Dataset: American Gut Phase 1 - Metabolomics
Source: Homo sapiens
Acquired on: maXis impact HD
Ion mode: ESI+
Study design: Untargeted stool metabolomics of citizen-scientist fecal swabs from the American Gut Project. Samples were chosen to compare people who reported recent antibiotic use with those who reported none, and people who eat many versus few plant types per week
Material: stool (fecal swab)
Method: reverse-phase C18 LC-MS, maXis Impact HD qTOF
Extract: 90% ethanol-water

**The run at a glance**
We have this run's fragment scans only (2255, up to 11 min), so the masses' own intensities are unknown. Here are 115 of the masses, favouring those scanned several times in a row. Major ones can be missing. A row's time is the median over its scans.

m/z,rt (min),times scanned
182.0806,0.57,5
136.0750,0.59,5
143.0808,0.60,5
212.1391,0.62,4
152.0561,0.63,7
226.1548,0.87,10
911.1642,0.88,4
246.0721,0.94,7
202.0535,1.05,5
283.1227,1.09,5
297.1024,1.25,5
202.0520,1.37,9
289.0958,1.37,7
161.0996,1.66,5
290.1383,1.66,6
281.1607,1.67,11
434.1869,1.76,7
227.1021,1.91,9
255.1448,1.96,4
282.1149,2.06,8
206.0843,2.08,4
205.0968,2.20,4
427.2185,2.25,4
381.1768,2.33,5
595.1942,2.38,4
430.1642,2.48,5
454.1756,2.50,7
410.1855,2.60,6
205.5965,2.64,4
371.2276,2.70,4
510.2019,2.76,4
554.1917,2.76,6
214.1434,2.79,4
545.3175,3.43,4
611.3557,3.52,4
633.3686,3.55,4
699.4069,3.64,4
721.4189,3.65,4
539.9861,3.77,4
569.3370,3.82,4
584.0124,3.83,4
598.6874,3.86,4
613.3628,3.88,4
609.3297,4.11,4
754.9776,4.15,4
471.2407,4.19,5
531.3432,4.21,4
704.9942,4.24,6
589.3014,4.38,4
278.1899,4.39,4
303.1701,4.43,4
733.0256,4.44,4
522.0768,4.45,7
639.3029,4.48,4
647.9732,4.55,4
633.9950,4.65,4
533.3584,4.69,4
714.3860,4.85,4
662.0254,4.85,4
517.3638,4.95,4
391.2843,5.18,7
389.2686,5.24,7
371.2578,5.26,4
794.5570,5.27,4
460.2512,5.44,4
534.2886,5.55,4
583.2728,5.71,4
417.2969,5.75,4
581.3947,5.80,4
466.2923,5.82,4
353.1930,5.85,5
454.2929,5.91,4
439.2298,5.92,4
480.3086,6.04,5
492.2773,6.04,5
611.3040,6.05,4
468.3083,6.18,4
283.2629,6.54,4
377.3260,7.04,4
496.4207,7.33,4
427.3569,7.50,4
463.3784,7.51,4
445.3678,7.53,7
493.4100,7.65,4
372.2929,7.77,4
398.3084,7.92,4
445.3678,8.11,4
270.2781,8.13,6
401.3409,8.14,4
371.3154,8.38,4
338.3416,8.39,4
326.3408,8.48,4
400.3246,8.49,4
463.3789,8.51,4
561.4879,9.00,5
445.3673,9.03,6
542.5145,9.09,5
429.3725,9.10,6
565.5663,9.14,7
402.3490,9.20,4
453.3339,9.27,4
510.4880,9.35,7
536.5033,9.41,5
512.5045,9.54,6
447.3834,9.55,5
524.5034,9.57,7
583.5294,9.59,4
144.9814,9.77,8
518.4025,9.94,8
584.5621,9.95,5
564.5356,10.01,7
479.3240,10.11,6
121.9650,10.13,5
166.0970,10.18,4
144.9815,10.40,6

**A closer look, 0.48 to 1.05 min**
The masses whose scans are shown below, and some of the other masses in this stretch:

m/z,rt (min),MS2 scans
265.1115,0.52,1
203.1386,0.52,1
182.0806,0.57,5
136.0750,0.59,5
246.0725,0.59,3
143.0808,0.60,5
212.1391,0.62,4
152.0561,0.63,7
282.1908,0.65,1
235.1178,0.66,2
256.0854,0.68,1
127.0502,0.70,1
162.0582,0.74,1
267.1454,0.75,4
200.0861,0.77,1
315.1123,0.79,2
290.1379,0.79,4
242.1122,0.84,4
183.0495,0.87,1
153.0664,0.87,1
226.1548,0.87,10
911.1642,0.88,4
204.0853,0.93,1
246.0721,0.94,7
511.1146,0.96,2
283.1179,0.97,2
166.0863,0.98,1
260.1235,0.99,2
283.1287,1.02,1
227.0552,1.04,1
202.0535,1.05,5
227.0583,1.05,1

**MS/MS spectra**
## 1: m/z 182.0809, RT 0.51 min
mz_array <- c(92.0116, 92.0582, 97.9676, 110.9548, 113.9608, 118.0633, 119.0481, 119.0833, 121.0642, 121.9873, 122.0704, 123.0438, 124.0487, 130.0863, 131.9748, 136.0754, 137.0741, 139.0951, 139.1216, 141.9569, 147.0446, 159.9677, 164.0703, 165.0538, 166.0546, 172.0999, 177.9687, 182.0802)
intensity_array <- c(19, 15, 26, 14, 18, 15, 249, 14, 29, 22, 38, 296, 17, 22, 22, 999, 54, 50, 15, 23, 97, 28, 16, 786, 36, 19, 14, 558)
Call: [M+H]+ of Tyrosine (C9H11NO3); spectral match. NC(Cc1ccc(O)cc1)C(=O)O. Class: Organic acids and derivatives > Carboxylic acids and derivatives.
Annotated peaks:
  119.0481 = C8H7O+
  121.0642 = C8H9O+
  123.0438 = C7H7O2+
  136.0754 = C8H10NO+
  147.0446 = C9H7O2+
  165.0538 = C9H9O3+
  182.0802 = C9H12NO3+ precursor

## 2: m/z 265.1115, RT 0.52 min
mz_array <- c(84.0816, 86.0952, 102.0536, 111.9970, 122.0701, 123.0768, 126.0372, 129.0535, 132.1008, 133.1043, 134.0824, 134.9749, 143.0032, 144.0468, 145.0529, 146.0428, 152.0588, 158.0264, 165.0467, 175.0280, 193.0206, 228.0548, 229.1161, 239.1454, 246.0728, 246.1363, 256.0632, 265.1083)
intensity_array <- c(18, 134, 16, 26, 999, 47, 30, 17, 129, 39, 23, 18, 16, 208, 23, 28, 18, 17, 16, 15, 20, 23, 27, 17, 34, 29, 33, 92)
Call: Ion formula C12H17N4OS+; adduct and structure open. Estimated probability 0.99. Likely class: Diazines.
Annotated peaks:
  86.0952 = C5H12N+
  122.0701 = C6H8N3+
  144.0468 = C6H10NOS+
  265.1083 = C12H17N4OS+ precursor

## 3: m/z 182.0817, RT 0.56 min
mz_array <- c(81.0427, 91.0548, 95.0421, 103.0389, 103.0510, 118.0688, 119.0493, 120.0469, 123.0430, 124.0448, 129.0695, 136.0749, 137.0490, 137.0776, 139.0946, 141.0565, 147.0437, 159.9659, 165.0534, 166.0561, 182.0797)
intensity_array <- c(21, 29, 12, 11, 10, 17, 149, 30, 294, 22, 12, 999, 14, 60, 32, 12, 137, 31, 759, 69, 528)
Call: Level 2: Tyrosine | C9H11NO3 | [M+H]+ | NC(Cc1ccc(O)cc1)C(=O)O. Class: Organic acids and derivatives > Carboxylic acids and derivatives.
Annotated peaks:
  91.0548 = C7H7+
  119.0493 = C8H7O+
  123.0430 = C7H7O2+
  136.0749 = C8H10NO+
  147.0437 = C9H7O2+
  165.0534 = C9H9O3+
  182.0797 = C9H12NO3+ precursor

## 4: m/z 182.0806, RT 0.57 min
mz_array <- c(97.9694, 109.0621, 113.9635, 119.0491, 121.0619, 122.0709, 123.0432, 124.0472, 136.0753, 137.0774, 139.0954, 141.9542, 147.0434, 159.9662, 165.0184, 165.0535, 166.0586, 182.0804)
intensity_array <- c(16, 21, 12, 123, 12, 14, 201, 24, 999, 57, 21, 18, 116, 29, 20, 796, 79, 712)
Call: Neutral formula C9H11NO3 ([M+H]+); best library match Tyrosine, SMILES NC(Cc1ccc(O)cc1)C(=O)O. Compound class: Carboxylic acids and derivatives.
Annotated peaks:
  119.0491 = C8H7O+
  123.0432 = C7H7O2+
  136.0753 = C8H10NO+
  147.0434 = C9H7O2+
  165.0535 = C9H9O3+
  182.0804 = C9H12NO3+ precursor

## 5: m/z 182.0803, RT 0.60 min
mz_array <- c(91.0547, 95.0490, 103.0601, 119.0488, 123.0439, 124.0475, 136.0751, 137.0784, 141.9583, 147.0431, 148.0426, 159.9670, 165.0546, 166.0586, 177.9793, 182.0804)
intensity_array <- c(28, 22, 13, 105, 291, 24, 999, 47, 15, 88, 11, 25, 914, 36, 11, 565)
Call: [M+H]+, C9H11NO3, NC(Cc1ccc(O)cc1)C(=O)O, Tyrosine [level 2]. Compound class: Organic acids and derivatives / Carboxylic acids and derivatives.
Annotated peaks:
  119.0488 = C8H7O+
  123.0439 = C7H7O2+
  136.0751 = C8H10NO+
  147.0431 = C9H7O2+
  165.0546 = C9H9O3+
  182.0804 = C9H12NO3+ precursor

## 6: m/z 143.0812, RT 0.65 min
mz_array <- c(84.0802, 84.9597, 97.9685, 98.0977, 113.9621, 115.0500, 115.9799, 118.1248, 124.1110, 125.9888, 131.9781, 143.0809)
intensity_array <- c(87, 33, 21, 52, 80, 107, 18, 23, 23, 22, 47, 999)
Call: Ion C6H11N2O2+, likely [M+H]+ of C6H10N2O2; structure open.

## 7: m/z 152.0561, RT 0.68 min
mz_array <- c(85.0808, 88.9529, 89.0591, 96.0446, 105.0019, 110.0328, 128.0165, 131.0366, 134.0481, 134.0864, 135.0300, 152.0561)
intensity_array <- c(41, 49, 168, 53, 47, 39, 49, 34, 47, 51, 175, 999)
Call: Ion formula C5H6N5O+; adduct and structure open.

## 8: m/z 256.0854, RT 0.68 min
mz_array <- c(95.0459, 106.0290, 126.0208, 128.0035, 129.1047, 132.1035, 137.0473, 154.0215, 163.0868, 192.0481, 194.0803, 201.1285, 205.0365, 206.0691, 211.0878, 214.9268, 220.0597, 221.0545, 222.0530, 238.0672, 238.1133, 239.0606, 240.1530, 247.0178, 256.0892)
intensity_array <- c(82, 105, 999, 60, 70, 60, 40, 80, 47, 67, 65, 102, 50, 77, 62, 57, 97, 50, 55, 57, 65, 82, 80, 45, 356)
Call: Unassigned.

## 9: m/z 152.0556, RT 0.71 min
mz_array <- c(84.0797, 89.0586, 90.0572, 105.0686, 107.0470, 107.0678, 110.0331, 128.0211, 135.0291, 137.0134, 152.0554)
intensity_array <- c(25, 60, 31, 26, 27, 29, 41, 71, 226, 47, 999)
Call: Ion formula C5H6N5O+; adduct and structure open. This scan alone may not settle the call.

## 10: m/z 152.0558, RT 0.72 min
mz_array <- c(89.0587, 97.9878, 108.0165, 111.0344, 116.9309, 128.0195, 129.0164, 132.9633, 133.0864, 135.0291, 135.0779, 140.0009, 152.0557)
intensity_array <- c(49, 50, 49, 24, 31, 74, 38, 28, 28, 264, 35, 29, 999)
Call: Best ion formula, uncertain: C5H6N5O+.

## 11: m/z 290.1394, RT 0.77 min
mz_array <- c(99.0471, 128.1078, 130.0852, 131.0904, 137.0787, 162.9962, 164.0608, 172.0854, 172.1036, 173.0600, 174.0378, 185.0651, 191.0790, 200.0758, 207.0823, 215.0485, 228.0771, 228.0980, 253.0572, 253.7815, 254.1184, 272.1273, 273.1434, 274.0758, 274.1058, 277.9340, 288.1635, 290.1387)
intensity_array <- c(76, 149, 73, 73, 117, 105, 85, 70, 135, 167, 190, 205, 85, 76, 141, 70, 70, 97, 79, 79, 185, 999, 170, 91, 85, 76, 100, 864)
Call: Ion C16H20NO4+, likely [M+H]+ of C16H19NO4; structure open. Estimated probability 0.79.
Annotated peaks:
  130.0852 = C6H12NO2+
  173.0600 = C11H9O2+
  254.1184 = C16H16NO2+
  272.1273 = C16H18NO3+
  274.1058 = C15H16NO4+
  290.1387 = C16H20NO4+ precursor

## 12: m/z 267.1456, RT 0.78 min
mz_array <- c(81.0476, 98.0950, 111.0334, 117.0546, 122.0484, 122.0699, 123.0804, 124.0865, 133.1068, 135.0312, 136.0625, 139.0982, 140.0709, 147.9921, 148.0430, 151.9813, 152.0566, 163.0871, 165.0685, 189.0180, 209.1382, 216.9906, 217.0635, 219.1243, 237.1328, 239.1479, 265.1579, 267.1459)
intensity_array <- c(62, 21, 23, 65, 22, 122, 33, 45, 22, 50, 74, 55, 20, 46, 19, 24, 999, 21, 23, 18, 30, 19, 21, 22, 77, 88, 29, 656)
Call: Fragments with one fitting formula: 117.0546 C5H9O3+. Candidate ion formulas, none certain: C12H19N4O3+, score 0.14.

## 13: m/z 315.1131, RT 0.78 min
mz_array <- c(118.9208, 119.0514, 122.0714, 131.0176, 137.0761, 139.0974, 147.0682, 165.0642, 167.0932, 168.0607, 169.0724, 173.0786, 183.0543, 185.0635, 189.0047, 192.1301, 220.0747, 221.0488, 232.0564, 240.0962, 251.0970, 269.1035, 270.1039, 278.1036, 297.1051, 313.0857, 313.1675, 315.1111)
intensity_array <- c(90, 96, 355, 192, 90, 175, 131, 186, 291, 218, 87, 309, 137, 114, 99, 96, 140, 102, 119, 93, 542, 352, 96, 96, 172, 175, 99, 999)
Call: Neutral losses: CH2O2 + H2O to 251.0970.

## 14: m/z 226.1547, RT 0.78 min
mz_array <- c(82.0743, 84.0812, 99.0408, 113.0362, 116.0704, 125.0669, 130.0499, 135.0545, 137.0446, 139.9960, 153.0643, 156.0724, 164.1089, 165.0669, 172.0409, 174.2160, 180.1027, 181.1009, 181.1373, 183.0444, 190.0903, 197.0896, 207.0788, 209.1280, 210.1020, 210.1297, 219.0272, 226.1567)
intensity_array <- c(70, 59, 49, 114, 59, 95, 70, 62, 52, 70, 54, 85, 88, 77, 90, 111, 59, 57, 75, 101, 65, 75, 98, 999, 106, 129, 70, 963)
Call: Neutral losses: NH3 to 209.1280. Fragments with one fitting formula: 116.0704 C5H10NO2+, 84.0812 C5H10N+. Candidate ion formulas, none certain: C11H20N3O2+, score 0.15.

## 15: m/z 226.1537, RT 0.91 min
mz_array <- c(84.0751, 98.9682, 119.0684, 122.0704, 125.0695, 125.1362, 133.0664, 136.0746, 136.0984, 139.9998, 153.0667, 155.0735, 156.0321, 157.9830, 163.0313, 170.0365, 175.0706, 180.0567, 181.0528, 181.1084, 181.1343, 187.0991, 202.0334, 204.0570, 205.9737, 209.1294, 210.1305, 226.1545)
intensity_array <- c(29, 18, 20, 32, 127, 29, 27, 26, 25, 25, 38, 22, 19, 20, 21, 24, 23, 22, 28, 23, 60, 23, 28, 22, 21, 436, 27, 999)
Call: Ion formula C11H20N3O2+; adduct and structure open. This scan alone may not settle the call.

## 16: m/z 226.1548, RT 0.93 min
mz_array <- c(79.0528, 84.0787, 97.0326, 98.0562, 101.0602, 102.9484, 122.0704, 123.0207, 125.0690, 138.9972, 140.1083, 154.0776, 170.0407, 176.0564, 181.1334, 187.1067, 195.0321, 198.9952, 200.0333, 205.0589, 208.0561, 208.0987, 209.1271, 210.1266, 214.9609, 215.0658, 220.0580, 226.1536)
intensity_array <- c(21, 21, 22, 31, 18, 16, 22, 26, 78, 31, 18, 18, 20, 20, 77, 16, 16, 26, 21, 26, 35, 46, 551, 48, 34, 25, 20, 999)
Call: Best ion formula, uncertain: C11H20N3O2+. This scan alone may not settle the call. Estimated probability 0.80.
Annotated peaks:
  122.0704 = C6H8N3+
  181.1334 = C10H17N2O+
  209.1271 = C11H17N2O2+
  226.1536 = C11H20N3O2+ precursor

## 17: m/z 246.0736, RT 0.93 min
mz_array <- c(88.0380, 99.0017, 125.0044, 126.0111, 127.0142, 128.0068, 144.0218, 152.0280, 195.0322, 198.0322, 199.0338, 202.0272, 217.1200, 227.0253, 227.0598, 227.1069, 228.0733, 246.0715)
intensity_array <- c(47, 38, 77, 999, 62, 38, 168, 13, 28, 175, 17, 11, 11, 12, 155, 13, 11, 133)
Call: Likely iron adduct ion: FeC10H22OS+. Estimated probability 0.53.

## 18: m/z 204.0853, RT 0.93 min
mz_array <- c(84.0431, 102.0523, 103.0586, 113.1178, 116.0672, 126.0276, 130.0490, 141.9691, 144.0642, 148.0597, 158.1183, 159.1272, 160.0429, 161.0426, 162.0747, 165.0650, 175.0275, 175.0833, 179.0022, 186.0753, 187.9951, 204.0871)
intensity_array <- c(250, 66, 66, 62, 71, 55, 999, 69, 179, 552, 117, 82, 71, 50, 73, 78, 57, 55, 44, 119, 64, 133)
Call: [M+H]+ of C8H13NO5; best candidate, uncertain: 2-(propanoylamino)pentanedioic acid, CCC(=O)NC(CCC(=O)O)C(=O)O. Estimated probability 0.56. Likely class: Carboxylic acids and derivatives.
Structure candidates for C8H13NO5 [M+H]+, most likely first:
  2-(propanoylamino)pentanedioic acid, CCC(=O)NC(CCC(=O)O)C(=O)O, p=0.56
  2-amino-3-(2-oxobutanoyloxy)butanoic acid, CCC(=O)C(=O)OC(C)C(N)C(=O)O, p=0.05
  not listed, p=0.39
Annotated peaks:
  84.0431 = C4H6NO+
  130.0490 = C5H8NO3+
  144.0642 = C6H10NO3+
  148.0597 = C5H10NO4+
  162.0747 = C6H12NO4+
  186.0753 = C8H12NO4+
  204.0871 = C8H14NO5+ precursor

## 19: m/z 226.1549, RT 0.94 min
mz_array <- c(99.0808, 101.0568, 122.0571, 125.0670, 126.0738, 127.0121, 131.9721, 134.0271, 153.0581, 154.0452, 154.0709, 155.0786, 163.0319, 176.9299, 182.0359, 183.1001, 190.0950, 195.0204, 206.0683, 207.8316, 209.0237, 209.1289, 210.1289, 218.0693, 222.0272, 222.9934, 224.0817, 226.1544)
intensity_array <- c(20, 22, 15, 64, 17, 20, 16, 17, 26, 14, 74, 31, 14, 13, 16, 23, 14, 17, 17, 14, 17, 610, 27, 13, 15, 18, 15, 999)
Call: Best ion formula, uncertain: C11H20N3O2+. This scan alone may not settle the call. Estimated probability 0.80.
Annotated peaks:
  209.1289 = C11H17N2O2+
  226.1544 = C11H20N3O2+ precursor

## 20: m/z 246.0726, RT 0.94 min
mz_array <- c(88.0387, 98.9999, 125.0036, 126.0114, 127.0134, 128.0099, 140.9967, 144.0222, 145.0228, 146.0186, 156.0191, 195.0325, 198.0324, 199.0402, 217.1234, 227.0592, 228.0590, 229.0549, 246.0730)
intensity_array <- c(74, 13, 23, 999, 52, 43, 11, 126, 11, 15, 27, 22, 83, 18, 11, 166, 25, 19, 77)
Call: Likely iron adduct ion: FeC10H22OS+. Estimated probability 0.53.

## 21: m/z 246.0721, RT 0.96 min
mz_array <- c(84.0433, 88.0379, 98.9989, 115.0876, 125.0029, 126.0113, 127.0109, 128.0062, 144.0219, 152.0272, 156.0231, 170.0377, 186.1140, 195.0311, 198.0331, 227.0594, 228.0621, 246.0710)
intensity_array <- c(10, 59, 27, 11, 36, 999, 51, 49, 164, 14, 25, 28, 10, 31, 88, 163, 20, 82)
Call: Likely iron adduct ion: FeC10H22OS+. Estimated probability 0.53.

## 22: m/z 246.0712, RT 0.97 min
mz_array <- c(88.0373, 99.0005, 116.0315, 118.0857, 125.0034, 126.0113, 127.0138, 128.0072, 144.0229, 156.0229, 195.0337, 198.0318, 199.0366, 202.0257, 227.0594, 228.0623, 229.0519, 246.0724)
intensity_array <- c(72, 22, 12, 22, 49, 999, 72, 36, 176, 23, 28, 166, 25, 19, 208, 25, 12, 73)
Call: Likely iron adduct ion: FeC10H22OS+. Estimated probability 0.53.

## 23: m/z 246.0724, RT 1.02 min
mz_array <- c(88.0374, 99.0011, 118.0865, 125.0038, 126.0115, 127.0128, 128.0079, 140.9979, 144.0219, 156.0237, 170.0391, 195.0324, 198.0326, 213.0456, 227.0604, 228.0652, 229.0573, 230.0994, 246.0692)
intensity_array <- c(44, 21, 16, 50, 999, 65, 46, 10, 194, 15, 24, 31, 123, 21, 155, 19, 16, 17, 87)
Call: Likely iron adduct ion: FeC10H22OS+. Estimated probability 0.53.

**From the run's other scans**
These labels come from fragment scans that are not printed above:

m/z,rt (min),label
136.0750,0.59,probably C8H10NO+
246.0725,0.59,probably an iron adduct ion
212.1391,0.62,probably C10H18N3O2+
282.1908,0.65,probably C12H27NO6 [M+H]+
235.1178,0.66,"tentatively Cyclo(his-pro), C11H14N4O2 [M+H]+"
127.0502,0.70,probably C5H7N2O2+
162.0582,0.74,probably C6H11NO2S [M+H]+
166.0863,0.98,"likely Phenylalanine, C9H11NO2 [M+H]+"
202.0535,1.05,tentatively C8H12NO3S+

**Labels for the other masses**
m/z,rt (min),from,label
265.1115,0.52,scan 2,C12H17N4OS+
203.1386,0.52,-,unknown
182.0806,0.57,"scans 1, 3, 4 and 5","putatively Tyrosine, C9H11NO3 [M+H]+"
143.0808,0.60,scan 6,probably C6H10N2O2 [M+H]+
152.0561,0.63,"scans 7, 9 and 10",probably C5H6N5O+
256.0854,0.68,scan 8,unknown
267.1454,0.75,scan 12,unknown
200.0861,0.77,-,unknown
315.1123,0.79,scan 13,unknown
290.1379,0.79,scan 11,probably C16H19NO4 [M+H]+
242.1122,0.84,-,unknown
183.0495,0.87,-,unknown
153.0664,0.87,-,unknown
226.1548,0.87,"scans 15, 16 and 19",probably C11H20N3O2+
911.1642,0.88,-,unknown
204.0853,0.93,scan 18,"tentatively 2-(propanoylamino)pentanedioic acid, C8H13NO5 [M+H]+"
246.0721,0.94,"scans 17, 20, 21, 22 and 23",probably an iron adduct ion
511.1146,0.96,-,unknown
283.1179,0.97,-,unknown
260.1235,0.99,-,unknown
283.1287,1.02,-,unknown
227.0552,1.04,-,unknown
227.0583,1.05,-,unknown